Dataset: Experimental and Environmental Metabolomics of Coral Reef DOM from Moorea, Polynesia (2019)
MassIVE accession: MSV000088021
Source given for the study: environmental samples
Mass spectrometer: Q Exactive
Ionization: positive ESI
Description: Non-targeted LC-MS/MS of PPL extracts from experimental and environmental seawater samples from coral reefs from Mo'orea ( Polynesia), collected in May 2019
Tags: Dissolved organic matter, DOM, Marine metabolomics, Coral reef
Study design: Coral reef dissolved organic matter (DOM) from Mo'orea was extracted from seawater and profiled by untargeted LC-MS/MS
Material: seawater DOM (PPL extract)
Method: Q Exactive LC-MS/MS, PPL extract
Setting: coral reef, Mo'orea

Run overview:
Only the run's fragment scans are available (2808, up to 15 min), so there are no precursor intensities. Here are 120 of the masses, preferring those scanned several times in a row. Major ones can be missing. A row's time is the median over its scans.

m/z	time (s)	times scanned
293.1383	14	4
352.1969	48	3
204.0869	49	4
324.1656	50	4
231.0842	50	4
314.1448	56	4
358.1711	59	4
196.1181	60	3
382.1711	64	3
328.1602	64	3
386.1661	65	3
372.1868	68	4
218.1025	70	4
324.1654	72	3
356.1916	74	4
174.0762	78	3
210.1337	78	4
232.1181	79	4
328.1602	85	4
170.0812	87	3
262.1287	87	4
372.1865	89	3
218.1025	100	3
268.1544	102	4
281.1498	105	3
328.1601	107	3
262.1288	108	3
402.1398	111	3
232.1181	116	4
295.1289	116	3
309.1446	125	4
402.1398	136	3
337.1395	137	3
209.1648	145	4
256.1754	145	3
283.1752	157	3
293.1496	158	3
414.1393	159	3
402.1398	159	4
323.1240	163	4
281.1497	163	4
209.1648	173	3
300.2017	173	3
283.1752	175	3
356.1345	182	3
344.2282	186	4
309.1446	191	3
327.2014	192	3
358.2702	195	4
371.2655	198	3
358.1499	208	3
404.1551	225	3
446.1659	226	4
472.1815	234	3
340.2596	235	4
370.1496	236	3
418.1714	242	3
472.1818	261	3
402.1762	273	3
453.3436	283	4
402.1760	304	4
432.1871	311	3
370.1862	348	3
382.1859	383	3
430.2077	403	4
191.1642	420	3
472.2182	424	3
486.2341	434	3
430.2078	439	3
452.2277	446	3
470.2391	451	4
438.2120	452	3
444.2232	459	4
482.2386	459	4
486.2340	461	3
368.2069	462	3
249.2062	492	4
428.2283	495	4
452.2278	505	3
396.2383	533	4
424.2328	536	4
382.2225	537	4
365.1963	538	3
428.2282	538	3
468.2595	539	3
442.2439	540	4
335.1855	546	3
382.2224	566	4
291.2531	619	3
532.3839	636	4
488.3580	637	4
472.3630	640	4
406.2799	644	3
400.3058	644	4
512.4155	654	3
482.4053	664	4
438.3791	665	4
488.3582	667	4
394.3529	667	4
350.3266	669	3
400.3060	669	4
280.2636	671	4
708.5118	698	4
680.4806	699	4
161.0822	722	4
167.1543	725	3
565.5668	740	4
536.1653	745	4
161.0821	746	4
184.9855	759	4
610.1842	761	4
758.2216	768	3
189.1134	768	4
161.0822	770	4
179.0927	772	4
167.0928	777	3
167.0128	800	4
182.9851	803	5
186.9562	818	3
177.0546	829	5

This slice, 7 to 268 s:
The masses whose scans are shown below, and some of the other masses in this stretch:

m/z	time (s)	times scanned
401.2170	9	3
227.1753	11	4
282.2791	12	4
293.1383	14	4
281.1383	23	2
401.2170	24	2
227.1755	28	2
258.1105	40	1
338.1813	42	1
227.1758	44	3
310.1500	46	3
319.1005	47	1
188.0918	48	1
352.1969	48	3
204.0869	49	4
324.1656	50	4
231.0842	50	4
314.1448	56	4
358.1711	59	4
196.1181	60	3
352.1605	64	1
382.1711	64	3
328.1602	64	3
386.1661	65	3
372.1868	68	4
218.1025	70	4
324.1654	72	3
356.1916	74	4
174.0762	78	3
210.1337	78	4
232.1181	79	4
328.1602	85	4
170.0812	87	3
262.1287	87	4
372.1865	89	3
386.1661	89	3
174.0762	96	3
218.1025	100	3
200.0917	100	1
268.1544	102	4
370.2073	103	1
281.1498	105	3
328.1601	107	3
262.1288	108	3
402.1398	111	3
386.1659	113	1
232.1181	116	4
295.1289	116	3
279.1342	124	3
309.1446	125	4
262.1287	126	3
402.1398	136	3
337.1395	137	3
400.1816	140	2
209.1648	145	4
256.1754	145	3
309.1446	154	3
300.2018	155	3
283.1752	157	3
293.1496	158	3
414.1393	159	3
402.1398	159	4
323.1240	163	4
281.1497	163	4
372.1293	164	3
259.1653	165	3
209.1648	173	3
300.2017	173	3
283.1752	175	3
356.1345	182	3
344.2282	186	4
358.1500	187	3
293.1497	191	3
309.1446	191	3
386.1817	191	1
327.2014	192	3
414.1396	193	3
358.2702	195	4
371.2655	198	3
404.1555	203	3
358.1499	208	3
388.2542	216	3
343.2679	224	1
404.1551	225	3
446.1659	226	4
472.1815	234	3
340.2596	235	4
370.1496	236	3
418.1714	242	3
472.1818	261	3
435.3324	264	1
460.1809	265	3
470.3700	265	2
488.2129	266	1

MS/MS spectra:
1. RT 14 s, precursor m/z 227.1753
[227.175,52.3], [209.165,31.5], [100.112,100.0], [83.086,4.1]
Ion formula C12H23N2O2+; adduct and structure open. Confidence 1.00.
Annotated peaks:
83.086 C6H11+ (C6H12N2O2 lost)
100.112 C6H14N+ (C6H9NO2 lost)
209.165 C12H21N2O+ (H2O lost)
227.175 precursor

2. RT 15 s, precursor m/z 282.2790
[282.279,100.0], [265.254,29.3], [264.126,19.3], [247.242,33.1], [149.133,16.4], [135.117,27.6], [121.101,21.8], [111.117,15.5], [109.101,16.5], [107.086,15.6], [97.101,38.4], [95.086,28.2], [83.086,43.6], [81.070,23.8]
[M+H]+ of C18H35NO. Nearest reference: FA 18:1 amide; the fit is partial. Belongs to fatty acid amide.
Annotated peaks:
81.070 C6H9+
83.086 C6H11+ (C12H25NO lost)
95.086 C7H11+ (C11H25NO lost)
97.101 C7H13+ (C11H23NO lost)
107.086 C8H11+
109.101 C8H13+ (C10H23NO lost)
111.117 C8H15+ (C10H21NO lost)
121.101 C9H13+
135.117 C10H15+
149.133 C11H17+
247.242 C18H31+ (H2O + NH3 lost)
265.254 C18H33O+ (NH3 lost)
282.279 precursor

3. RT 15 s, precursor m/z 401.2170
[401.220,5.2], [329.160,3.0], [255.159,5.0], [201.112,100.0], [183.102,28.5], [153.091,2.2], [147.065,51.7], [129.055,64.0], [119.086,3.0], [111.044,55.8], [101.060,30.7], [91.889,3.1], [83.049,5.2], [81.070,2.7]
Ion formula C20H33O8+; adduct and structure open. Confidence 1.00. Class: Carboxylic acids and derivatives.
Annotated peaks:
83.049 C5H7O+
101.060 C5H9O2+
111.044 C6H7O2+
129.055 C6H9O3+
147.065 C6H11O4+
183.102 C10H15O3+
201.112 C10H17O4+
255.159 C14H23O4+ (C6H10O4 lost)
401.220 precursor

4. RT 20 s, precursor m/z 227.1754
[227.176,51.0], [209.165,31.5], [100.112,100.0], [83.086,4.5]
Ion formula C12H23N2O2+; adduct and structure open. Confidence 1.00.
Annotated peaks:
83.086 C6H11+ (C6H12N2O2 lost)
100.112 C6H14N+ (C6H9NO2 lost)
209.165 C12H21N2O+ (H2O lost)
227.176 precursor

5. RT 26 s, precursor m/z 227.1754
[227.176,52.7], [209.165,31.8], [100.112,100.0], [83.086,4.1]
Ion formula C12H23N2O2+; adduct and structure open. Confidence 1.00.
Annotated peaks:
83.086 C6H11+ (C6H12N2O2 lost)
100.112 C6H14N+ (C6H9NO2 lost)
209.165 C12H21N2O+ (H2O lost)
227.176 precursor

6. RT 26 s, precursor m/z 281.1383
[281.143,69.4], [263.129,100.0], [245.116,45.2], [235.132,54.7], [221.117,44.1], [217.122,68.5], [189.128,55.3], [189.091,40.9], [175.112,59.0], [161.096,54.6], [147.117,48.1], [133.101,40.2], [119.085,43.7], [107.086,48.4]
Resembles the [M+H]+ spectrum of Eremofortin B (CC(C)=C1CC2(C)C(=CC1=O)C1OC1C(O)C2C, m/z 249.1485); the precursor differs by +O2. 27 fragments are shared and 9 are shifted. Ion C15H21O5+, neutral C15H20O5. The formula is firmer than the structure.
Annotated peaks:
107.086 C8H11+ (C7H10O5 lost)
119.085 C9H11+ (C6H10O5 lost)
133.101 C10H13+ (C5H8O5 lost)
147.117 C11H15+ (C4H6O5 lost)
161.096 C11H13O+ (C4H8O4 lost)
175.112 C12H15O+ (C3H6O4 lost)
189.091 C12H13O2+ (C3H8O3 lost)
189.128 C13H17O+ (C2H4O4 lost)
217.122 C14H17O2+ (CH2O2 + H2O lost)
221.117 C13H17O3+ (C2H4O2 lost)
235.132 C14H19O3+ (CH2O2 lost)
245.116 C15H17O3+ (2 H2O lost)
263.129 C15H19O4+ (H2O lost)

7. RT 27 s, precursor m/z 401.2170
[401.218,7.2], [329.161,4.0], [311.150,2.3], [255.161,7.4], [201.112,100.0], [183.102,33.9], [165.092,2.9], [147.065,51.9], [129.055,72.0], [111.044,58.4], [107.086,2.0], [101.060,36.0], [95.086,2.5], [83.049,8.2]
Ion formula C20H33O8+; adduct and structure open. Confidence 1.00. Class: Carboxylic acids and derivatives.
Annotated peaks:
83.049 C5H7O+
101.060 C5H9O2+
111.044 C6H7O2+
129.055 C6H9O3+
147.065 C6H11O4+
183.102 C10H15O3+
201.112 C10H17O4+
329.161 C16H25O7+ (C4H8O lost)
401.218 precursor

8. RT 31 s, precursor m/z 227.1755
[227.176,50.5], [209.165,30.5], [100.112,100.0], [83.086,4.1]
Ion formula C12H23N2O2+; adduct and structure open. Confidence 1.00.
Annotated peaks:
83.086 C6H11+ (C6H12N2O2 lost)
100.112 C6H14N+ (C6H9NO2 lost)
209.165 C12H21N2O+ (H2O lost)
227.176 precursor

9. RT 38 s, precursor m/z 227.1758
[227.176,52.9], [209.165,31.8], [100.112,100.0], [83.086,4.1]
Ion formula C12H23N2O2+; adduct and structure open. Confidence 1.00.
Annotated peaks:
83.086 C6H11+ (C6H12N2O2 lost)
100.112 C6H14N+ (C6H9NO2 lost)
209.165 C12H21N2O+ (H2O lost)
227.176 precursor

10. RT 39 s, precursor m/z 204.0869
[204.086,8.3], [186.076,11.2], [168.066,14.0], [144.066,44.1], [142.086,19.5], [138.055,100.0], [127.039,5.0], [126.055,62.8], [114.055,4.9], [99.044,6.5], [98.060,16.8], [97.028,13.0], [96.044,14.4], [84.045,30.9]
Ion formula C8H14NO5+; adduct and structure open. Confidence 1.00.
Annotated peaks:
84.045 C4H6NO+ (C4H8O4 lost)
96.044 C5H6NO+ (C3H8O4 lost)
97.028 C5H5O2+ (C3H9NO3 lost)
98.060 C5H8NO+ (C3H6O4 lost)
99.044 C5H7O2+ (C3H7NO3 lost)
114.055 C5H8NO2+ (C3H6O3 lost)
126.055 C6H8NO2+ (C2H6O3 lost)
127.039 C6H7O3+ (C2H7NO2 lost)
138.055 C7H8NO2+
142.086 C7H12NO2+ (CH2O3 lost)
144.066 C6H10NO3+ (C2H4O2 lost)
168.066 C8H10NO3+ (2 H2O lost)
186.076 C8H12NO4+ (H2O lost)
204.086 precursor

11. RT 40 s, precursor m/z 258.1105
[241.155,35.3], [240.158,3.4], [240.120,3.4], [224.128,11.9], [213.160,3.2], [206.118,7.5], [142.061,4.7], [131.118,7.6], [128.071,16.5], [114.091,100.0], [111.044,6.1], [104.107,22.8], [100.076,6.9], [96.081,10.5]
Ion formula C8H21NO6P+; adduct and structure open. Confidence 0.99.
Annotated peaks:
96.081 C6H10N+
100.076 C5H10NO+
104.107 C5H14NO+ (C3H7O5P lost)
111.044 C6H7O2+
114.091 C6H12NO+
128.071 C6H10NO2+

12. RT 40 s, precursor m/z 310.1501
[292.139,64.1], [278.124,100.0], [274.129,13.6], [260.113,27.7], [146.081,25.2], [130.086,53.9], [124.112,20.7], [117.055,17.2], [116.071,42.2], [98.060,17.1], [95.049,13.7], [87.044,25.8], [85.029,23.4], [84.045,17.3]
Ion formula C12H24NO8+; adduct and structure open. Confidence 0.97.
Annotated peaks:
84.045 C4H6NO+
85.029 C4H5O2+
87.044 C4H7O2+
95.049 C6H7O+
98.060 C5H8NO+
116.071 C5H10NO2+ (C7H14O6 lost)
117.055 C5H9O3+ (C7H15NO5 lost)
124.112 C8H14N+ (C4H10O8 lost)
130.086 C6H12NO2+ (C6H12O6 lost)
146.081 C6H12NO3+ (C6H12O5 lost)
260.113 C11H18NO6+
274.129 C12H20NO6+ (2 H2O lost)
278.124 C11H20NO7+ (CH4O lost)
292.139 C12H22NO7+ (H2O lost)

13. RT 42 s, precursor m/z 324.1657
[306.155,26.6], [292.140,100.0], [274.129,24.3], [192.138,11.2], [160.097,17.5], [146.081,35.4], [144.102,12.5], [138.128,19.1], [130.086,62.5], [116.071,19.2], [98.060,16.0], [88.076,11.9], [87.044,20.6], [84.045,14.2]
Ion formula C13H26NO8+; adduct and structure open. Confidence 1.00. Class: Organooxygen compounds.
Annotated peaks:
84.045 C4H6NO+
87.044 C4H7O2+
88.076 C4H10NO+
98.060 C5H8NO+
116.071 C5H10NO2+
130.086 C6H12NO2+ (C7H14O6 lost)
138.128 C9H16N+ (C4H10O8 lost)
144.102 C7H14NO2+ (C6H12O6 lost)
146.081 C6H12NO3+ (C7H14O5 lost)
160.097 C7H14NO3+ (C6H12O5 lost)
192.138 C12H18NO+
274.129 C12H20NO6+
292.140 C12H22NO7+ (CH4O lost)
306.155 C13H24NO7+ (H2O lost)

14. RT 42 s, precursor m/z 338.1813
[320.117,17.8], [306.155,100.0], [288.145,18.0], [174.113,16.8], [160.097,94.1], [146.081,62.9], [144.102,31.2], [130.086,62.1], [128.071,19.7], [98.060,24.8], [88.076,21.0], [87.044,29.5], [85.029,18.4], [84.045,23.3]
Ion C14H28NO8+, likely [M+H]+ of C14H27NO8; structure open. Confidence 0.97. Class: Organooxygen compounds.
Annotated peaks:
84.045 C4H6NO+
85.029 C4H5O2+
87.044 C4H7O2+
88.076 C4H10NO+
98.060 C5H8NO+
128.071 C6H10NO2+
130.086 C6H12NO2+
144.102 C7H14NO2+ (C7H14O6 lost)
146.081 C6H12NO3+ (C8H16O5 lost)
160.097 C7H14NO3+ (C7H14O5 lost)
174.113 C8H16NO3+ (C6H12O5 lost)
288.145 C13H22NO6+
306.155 C13H24NO7+ (CH4O lost)

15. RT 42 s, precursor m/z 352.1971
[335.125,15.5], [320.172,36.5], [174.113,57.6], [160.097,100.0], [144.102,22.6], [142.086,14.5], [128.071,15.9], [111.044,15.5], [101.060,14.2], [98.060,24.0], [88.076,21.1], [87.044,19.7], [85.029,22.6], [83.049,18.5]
Ion C15H30NO8+, likely [M+H]+ of C15H29NO8; structure open. Confidence 0.94. Class: Organooxygen compounds.
Annotated peaks:
83.049 C5H7O+
85.029 C4H5O2+
87.044 C4H7O2+
88.076 C4H10NO+
98.060 C5H8NO+
101.060 C5H9O2+
111.044 C6H7O2+
128.071 C6H10NO2+
142.086 C7H12NO2+
144.102 C7H14NO2+
160.097 C7H14NO3+ (C8H16O5 lost)
174.113 C8H16NO3+ (C7H14O5 lost)
320.172 C14H26NO7+ (CH4O lost)

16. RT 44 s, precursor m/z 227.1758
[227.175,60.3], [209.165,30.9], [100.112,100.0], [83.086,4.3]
Ion formula C12H23N2O2+; adduct and structure open. Confidence 1.00.
Annotated peaks:
83.086 C6H11+ (C6H12N2O2 lost)
100.112 C6H14N+ (C6H9NO2 lost)
209.165 C12H21N2O+ (H2O lost)
227.175 precursor

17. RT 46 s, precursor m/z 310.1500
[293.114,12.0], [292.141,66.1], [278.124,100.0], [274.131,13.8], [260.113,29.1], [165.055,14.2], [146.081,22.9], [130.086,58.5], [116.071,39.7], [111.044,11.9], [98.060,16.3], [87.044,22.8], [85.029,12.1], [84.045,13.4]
Ion C12H24NO8+, likely [M+H]+ of C12H23NO8; structure open. Confidence 0.97. Class: Organooxygen compounds.
Annotated peaks:
84.045 C4H6NO+
85.029 C4H5O2+
87.044 C4H7O2+
98.060 C5H8NO+
111.044 C6H7O2+
116.071 C5H10NO2+ (C7H14O6 lost)
130.086 C6H12NO2+ (C6H12O6 lost)
146.081 C6H12NO3+ (C6H12O5 lost)
165.055 C9H9O3+
260.113 C11H18NO6+
278.124 C11H20NO7+ (CH4O lost)

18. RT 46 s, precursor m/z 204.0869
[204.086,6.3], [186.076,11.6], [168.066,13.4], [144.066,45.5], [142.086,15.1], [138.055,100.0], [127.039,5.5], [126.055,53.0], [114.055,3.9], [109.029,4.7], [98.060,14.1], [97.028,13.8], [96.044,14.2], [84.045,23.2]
Ion formula C8H14NO5+; adduct and structure open. May be an in-source fragment. Confidence 1.00.
Annotated peaks:
84.045 C4H6NO+ (C4H8O4 lost)
96.044 C5H6NO+ (C3H8O4 lost)
97.028 C5H5O2+ (C3H9NO3 lost)
98.060 C5H8NO+ (C3H6O4 lost)
109.029 C6H5O2+
126.055 C6H8NO2+ (C2H6O3 lost)
127.039 C6H7O3+ (C2H7NO2 lost)
138.055 C7H8NO2+
142.086 C7H12NO2+ (CH2O3 lost)
144.066 C6H10NO3+ (C2H4O2 lost)
168.066 C8H10NO3+ (2 H2O lost)
186.076 C8H12NO4+ (H2O lost)
204.086 precursor

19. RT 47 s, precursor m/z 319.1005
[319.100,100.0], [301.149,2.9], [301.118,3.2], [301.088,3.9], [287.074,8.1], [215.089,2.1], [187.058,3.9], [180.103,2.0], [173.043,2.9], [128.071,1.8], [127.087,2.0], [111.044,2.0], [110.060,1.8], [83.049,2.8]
Ion C11H20NaO9+, likely [M+Na]+ of C11H20O9; structure open. Confidence 0.91.
Annotated peaks:
83.049 C5H7O+
111.044 C6H7O2+
173.043 C5H10NaO5+ (C6H10O4 lost)
187.058 C6H12NaO5+ (C5H8O4 lost)
215.089 C8H16NaO5+ (C3H4O4 lost)
287.074 C10H16NaO8+ (CH4O lost)
319.100 precursor

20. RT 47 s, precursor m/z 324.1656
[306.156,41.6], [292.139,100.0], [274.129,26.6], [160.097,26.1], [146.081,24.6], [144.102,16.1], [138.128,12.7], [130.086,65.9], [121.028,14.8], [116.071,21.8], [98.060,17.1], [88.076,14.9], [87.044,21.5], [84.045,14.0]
Ion formula C13H26NO8+; adduct and structure open. Confidence 1.00. Class: Organooxygen compounds.
Annotated peaks:
84.045 C4H6NO+
87.044 C4H7O2+
88.076 C4H10NO+
98.060 C5H8NO+
116.071 C5H10NO2+
121.028 C7H5O2+
130.086 C6H12NO2+ (C7H14O6 lost)
138.128 C9H16N+ (C4H10O8 lost)
144.102 C7H14NO2+ (C6H12O6 lost)
146.081 C6H12NO3+ (C7H14O5 lost)
160.097 C7H14NO3+ (C6H12O5 lost)
274.129 C12H20NO6+
292.139 C12H22NO7+ (CH4O lost)
306.156 C13H24NO7+ (H2O lost)

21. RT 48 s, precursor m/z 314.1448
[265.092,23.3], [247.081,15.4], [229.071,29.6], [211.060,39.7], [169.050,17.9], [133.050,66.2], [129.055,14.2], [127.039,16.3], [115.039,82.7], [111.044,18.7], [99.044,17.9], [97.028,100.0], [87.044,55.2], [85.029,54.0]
Ion C11H24NO9+, likely [M+NH4]+ of C11H20O9; structure open. Confidence 0.98. Class: Organooxygen compounds.
Annotated peaks:
85.029 C4H5O2+
87.044 C4H7O2+
97.028 C5H5O2+
99.044 C5H7O2+
111.044 C6H7O2+
115.039 C5H7O3+
127.039 C6H7O3+
129.055 C6H9O3+
133.050 C5H9O4+ (C6H15NO5 lost)
169.050 C8H9O4+
211.060 C10H11O5+
229.071 C10H13O6+
247.081 C10H15O7+
265.092 C10H17O8+

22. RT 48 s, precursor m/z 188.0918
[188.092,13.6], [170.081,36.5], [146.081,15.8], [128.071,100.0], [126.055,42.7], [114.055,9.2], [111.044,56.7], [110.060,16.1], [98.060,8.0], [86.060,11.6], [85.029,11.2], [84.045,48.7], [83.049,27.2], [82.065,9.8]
Ion formula C8H14NO4+; adduct and structure open. Confidence 1.00. Class: Organooxygen compounds.
Annotated peaks:
82.065 C5H8N+ (C3H6O4 lost)
83.049 C5H7O+ (C3H7NO3 lost)
84.045 C4H6NO+ (C4H8O3 lost)
85.029 C4H5O2+ (C4H9NO2 lost)
86.060 C4H8NO+ (C4H6O3 lost)
98.060 C5H8NO+ (C3H6O3 lost)
110.060 C6H8NO+ (C2H6O3 lost)
111.044 C6H7O2+ (C2H7NO2 lost)
114.055 C5H8NO2+ (C3H6O2 lost)
126.055 C6H8NO2+ (C2H6O2 lost)
128.071 C6H10NO2+ (C2H4O2 lost)
146.081 C6H12NO3+ (C2H2O lost)
170.081 C8H12NO3+ (H2O lost)
188.092 precursor

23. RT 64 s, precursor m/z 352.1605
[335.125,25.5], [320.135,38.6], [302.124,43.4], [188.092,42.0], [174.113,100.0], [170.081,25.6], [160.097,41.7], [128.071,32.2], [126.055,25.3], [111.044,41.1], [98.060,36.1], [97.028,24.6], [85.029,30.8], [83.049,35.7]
Tentative composition C14H26NO9+. Confidence 0.79.
Annotated peaks:
83.049 C5H7O+
85.029 C4H5O2+
97.028 C5H5O2+
98.060 C5H8NO+
111.044 C6H7O2+
126.055 C6H8NO2+
128.071 C6H10NO2+
160.097 C7H14NO3+ (C7H12O6 lost)
170.081 C8H12NO3+ (C6H14O6 lost)
174.113 C8H16NO3+ (C6H10O6 lost)
188.092 C8H14NO4+ (C6H12O5 lost)
302.124 C13H20NO7+
320.135 C13H22NO8+ (CH4O lost)

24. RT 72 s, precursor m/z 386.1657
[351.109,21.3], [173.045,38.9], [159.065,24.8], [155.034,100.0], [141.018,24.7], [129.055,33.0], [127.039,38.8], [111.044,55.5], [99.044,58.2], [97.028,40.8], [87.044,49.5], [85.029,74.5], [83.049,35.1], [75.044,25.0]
Ion C14H28NO11+, likely [M+NH4]+ of C14H24O11; structure open. Confidence 0.98. Class: Organooxygen compounds.
Annotated peaks:
75.044 C3H7O2+
83.049 C5H7O+
85.029 C4H5O2+
87.044 C4H7O2+
97.028 C5H5O2+
99.044 C5H7O2+
111.044 C6H7O2+
127.039 C6H7O3+
129.055 C6H9O3+
141.018 C6H5O4+
155.034 C7H7O4+
159.065 C7H11O4+
173.045 C7H9O5+

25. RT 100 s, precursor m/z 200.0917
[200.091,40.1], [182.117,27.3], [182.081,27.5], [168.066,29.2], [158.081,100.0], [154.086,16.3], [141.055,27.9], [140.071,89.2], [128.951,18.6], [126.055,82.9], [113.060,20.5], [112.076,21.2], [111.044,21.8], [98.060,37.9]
Ion formula C9H14NO4+; adduct and structure open. Confidence 1.00.
Annotated peaks:
98.060 C5H8NO+ (C4H6O3 lost)
111.044 C6H7O2+ (C3H7NO2 lost)
112.076 C6H10NO+ (C3H4O3 lost)
113.060 C6H9O2+ (C3H5NO2 lost)
126.055 C6H8NO2+ (C3H6O2 lost)
140.071 C7H10NO2+ (C2H4O2 lost)
141.055 C7H9O3+ (C2H5NO lost)
154.086 C8H12NO2+ (CH2O2 lost)
158.081 C7H12NO3+ (C2H2O lost)
168.066 C8H10NO3+ (CH4O lost)
182.081 C9H12NO3+ (H2O lost)
200.091 precursor

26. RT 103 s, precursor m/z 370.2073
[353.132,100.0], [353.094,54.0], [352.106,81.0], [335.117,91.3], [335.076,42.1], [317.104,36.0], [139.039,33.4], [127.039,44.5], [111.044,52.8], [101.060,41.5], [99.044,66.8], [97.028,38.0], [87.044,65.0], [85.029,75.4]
Tentative composition C15H32NO9+. Another ion of the same compound would help confirm this.

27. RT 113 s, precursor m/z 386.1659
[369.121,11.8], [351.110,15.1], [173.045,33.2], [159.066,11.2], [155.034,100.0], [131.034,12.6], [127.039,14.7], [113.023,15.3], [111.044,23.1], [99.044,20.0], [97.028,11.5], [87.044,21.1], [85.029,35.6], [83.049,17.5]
Ion C14H28NO11+, likely [M+NH4]+ of C14H24O11; structure open. Confidence 0.99. Class: Organooxygen compounds.
Annotated peaks:
83.049 C5H7O+
85.029 C4H5O2+
87.044 C4H7O2+
97.028 C5H5O2+
99.044 C5H7O2+
111.044 C6H7O2+
113.023 C5H5O3+
127.039 C6H7O3+
131.034 C5H7O4+
155.034 C7H7O4+
159.066 C7H11O4+
173.045 C7H9O5+

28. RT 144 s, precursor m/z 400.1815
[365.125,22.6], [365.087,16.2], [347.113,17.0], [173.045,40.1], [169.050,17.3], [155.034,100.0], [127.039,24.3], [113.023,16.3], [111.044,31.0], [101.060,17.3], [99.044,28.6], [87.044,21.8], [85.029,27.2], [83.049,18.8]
Ion C15H30NO11+, likely [M+NH4]+ of C15H26O11; structure open. Confidence 0.98. Class: Organooxygen compounds.
Annotated peaks:
83.049 C5H7O+
85.029 C4H5O2+
87.044 C4H7O2+
99.044 C5H7O2+
101.060 C5H9O2+
111.044 C6H7O2+
113.023 C5H5O3+
127.039 C6H7O3+
155.034 C7H7O4+
169.050 C8H9O4+
173.045 C7H9O5+

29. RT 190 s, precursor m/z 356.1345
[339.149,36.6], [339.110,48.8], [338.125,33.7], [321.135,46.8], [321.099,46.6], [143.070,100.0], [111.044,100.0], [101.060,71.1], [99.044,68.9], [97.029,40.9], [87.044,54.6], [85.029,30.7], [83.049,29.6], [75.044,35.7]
Tentative composition C16H22NO8+. Confidence 0.75.
Annotated peaks:
75.044 C3H7O2+
83.049 C5H7O+
85.029 C4H5O2+
87.044 C4H7O2+
97.029 C5H5O2+
99.044 C5H7O2+
101.060 C5H9O2+
111.044 C6H7O2+
143.070 C7H11O3+
338.125 C16H20NO7+ (H2O lost)

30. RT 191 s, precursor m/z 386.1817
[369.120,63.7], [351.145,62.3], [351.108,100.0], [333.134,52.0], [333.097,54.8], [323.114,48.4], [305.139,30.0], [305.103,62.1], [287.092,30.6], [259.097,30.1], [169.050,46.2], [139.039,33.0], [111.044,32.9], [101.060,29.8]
Ion C18H28NO8+, likely [M+NH4]+ of C18H24O8; structure open. Confidence 0.99.
Annotated peaks:
101.060 C5H9O2+
111.044 C6H7O2+
139.039 C7H7O3+
169.050 C8H9O4+
259.097 C15H15O4+
287.092 C16H15O5+
305.103 C16H17O6+
305.139 C17H21O5+
323.114 C16H19O7+
333.134 C18H21O6+ (2 H2O + NH3 lost)

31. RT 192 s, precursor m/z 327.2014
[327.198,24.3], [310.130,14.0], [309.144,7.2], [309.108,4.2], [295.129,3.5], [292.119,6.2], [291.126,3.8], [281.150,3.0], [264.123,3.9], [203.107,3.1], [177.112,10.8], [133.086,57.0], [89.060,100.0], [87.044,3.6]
[M+H]+ of C14H30O8; a weak lead is heptaethylene glycol, OCCOCCOCCOCCOCCOCCOCCO or something close to it. Confidence 0.69.
Annotated peaks:
89.060 C4H9O2+
133.086 C6H13O3+ (C8H18O5 lost)
177.112 C8H17O4+ (C6H14O4 lost)
327.198 precursor
Possible structures for C14H30O8 [M+H]+ (probability):
heptaethylene glycol, OCCOCCOCCOCCOCCOCCOCCO (0.14)
something else (0.86)

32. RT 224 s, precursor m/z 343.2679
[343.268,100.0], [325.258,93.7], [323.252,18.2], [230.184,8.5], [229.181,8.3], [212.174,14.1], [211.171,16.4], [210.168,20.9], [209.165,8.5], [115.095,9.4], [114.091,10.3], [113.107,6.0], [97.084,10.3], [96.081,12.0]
Neutral losses: H2O to 325.258. Fragments with one fitting formula: 114.091 C6H12NO+, 113.107 C6H13N2+, 96.081 C6H10N+. Formula: undetermined. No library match.

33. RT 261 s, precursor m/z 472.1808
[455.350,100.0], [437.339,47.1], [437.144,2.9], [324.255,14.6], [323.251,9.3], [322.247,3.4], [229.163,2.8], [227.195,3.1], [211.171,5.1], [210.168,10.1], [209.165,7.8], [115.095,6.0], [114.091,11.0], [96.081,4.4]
Ion formula C21H30NO11+; adduct and structure open. A better scan would help confirm this. Much of the strong signal is not assigned to this ion.

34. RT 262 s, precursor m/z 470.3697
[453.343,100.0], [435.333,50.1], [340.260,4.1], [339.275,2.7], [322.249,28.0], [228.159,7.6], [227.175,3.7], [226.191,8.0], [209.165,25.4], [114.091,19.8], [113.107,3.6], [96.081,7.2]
[M+NH4]+ of C24H44N4O4; best candidate, uncertain: O=C1CCCCCNC(=O)CCCCCNC(=O)CCCCCNC(=O)CCCCCN1. Confidence 0.63. Class: Lactams.
Annotated peaks:
96.081 C6H10N+
114.091 C6H12NO+
209.165 C12H21N2O+
226.191 C12H24N3O+
228.159 C12H22NO3+
322.249 C18H32N3O2+ (C6H16N2O2 lost)
340.260 C18H34N3O3+ (C6H14N2O lost)
435.333 C24H43N4O3+ (H2O + NH3 lost)
453.343 C24H45N4O4+ (NH3 lost)
Possible structures for C24H44N4O4 [M+NH4]+ (probability):
O=C1CCCCCNC(=O)CCCCCNC(=O)CCCCCNC(=O)CCCCCN1 (0.63)
something else (0.37)

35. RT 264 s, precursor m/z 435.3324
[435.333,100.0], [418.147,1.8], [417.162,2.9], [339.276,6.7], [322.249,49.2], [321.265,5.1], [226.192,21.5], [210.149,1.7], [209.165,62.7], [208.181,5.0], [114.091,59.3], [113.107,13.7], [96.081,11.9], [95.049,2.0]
Comes out with scan 34, and together they fit one molecule, C24H44N4O4, as [M+NH4]+ there and [M+H-H2O]+ here. Going by this scan only: Ranked ion formulas (unconfirmed): C24H43N4O3+, score 0.75. Top candidate: [M+H]+ of C24H42N4O3. If C24H43N4O3+: assigned product ions: 339.276 C18H35N4O2+, 322.249 C18H32N3O2+, 321.265 C18H33N4O+, 226.192 C12H24N3O+, 209.165 C12H21N2O+, 208.181 C12H22N3+, 114.091 C6H12NO+, 113.107 C6H13N2+, 96.081 C6H10N+. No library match.

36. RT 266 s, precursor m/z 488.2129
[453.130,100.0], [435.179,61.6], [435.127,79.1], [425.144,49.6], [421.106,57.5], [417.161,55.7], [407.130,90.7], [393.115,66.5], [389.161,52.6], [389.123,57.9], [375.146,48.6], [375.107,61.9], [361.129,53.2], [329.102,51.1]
Tentative composition C22H34NO11+. Another ion of the same compound would help confirm this.

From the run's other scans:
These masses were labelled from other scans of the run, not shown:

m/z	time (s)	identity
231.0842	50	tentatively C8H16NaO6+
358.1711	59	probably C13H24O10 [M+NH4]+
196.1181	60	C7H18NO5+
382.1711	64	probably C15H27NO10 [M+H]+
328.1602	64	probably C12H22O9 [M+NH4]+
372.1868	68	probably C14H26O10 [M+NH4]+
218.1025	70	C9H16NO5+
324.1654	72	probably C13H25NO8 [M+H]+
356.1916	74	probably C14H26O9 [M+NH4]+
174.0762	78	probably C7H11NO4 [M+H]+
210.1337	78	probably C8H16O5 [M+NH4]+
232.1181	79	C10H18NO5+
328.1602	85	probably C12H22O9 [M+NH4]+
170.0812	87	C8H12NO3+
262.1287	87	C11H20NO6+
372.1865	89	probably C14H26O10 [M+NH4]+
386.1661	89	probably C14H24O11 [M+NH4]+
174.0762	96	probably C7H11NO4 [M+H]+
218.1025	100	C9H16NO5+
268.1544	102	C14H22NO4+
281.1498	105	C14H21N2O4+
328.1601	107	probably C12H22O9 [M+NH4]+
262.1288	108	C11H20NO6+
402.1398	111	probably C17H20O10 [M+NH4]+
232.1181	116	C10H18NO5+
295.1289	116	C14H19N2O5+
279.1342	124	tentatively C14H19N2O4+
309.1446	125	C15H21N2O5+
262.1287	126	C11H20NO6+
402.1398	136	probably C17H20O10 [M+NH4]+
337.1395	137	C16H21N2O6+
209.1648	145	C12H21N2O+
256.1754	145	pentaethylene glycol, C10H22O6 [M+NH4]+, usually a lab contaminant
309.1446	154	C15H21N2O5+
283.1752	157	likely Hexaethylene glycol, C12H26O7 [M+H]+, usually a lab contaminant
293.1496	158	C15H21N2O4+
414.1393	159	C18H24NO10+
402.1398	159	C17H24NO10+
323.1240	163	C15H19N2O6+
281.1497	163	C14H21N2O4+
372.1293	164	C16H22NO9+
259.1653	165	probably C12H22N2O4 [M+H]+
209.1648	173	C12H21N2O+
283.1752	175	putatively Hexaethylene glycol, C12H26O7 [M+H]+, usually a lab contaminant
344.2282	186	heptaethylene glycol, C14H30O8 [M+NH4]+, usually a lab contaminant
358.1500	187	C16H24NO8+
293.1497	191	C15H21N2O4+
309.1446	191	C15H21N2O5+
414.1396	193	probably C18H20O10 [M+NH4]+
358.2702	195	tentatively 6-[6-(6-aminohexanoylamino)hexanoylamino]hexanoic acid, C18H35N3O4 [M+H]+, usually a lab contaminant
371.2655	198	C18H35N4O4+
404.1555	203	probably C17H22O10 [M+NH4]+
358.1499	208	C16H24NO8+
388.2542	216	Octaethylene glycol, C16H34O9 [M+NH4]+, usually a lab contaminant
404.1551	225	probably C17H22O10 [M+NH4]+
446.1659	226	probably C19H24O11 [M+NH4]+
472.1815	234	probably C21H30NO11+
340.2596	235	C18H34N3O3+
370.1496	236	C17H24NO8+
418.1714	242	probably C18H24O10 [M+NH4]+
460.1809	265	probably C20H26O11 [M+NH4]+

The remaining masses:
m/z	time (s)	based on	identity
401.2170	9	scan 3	C20H33O8+
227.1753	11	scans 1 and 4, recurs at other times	C12H23N2O2+ (perhaps background, or a peak's tail)
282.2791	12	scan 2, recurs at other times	tentatively FA 18:1 amide or an isomer, C18H35NO [M+H]+, usually a lab contaminant (perhaps background, or a peak's tail)
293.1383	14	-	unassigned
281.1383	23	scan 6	probably C15H20O5 [M+H]+
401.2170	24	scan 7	C20H33O8+
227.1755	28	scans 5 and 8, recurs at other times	C12H23N2O2+ (perhaps background, or a peak's tail)
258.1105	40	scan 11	C8H21NO6P+
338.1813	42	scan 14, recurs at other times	probably C14H27NO8 [M+H]+ (perhaps background, or a peak's tail)
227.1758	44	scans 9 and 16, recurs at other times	C12H23N2O2+ (perhaps background, or a peak's tail)
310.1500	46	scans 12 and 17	probably C12H23NO8 [M+H]+
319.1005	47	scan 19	probably C11H20O9 [M+Na]+
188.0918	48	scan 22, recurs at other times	C8H14NO4+ (perhaps background, or a peak's tail)
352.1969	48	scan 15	probably C15H29NO8 [M+H]+
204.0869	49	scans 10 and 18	C8H14NO5+
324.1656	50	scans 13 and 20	C13H26NO8+
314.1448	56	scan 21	probably C11H20O9 [M+NH4]+
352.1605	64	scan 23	tentatively C14H26NO9+
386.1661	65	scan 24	probably C14H24O11 [M+NH4]+
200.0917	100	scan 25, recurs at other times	C9H14NO4+ (perhaps background, or a peak's tail)
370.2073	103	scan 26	tentatively C15H32NO9+
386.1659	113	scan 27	probably C14H24O11 [M+NH4]+
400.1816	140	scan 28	probably C15H26O11 [M+NH4]+
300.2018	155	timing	probably [M+NH4]+ of the molecule that gives 283.1752 (likely Hexaethylene glycol), usually a lab contaminant
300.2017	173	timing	probably [M+NH4]+ of the molecule that gives 283.1752 (putatively Hexaethylene glycol), usually a lab contaminant
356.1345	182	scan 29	tentatively C16H22NO8+
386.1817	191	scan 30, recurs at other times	probably C18H24O8 [M+NH4]+ (perhaps background, or a peak's tail)
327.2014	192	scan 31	tentatively heptaethylene glycol or an isomer, C14H30O8 [M+H]+, usually a lab contaminant
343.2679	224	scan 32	unassigned
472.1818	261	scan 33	probably C21H30NO11+ (the spectrum may be mixed)
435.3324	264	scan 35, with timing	probably [M+H-H2O]+ of the molecule that gives 470.3700 (tentatively O=C1CCCCCNC(=O)CCCCCNC(=O)CCCCCNC(=O)CCCCCN1), usually a lab contaminant
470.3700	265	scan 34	tentatively O=C1CCCCCNC(=O)CCCCCNC(=O)CCCCCNC(=O)CCCCCN1, C24H44N4O4 [M+NH4]+, usually a lab contaminant
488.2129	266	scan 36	tentatively C22H34NO11+

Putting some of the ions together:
- At 157 s, 2 masses probably come from one molecule, likely Hexaethylene glycol (C12H26O7), usually a lab contaminant: 283.1752 [M+H]+ and 300.2018 [M+NH4]+.
- At 175 s, 2 masses probably come from one molecule, putatively Hexaethylene glycol (C12H26O7), usually a lab contaminant: 283.1752 [M+H]+ and 300.2017 [M+NH4]+.
- At 265 s, 2 masses probably come from one molecule, tentatively O=C1CCCCCNC(=O)CCCCCNC(=O)CCCCCNC(=O)CCCCCN1 (C24H44N4O4), usually a lab contaminant: 470.3700 [M+NH4]+ and 435.3324 [M+H-H2O]+.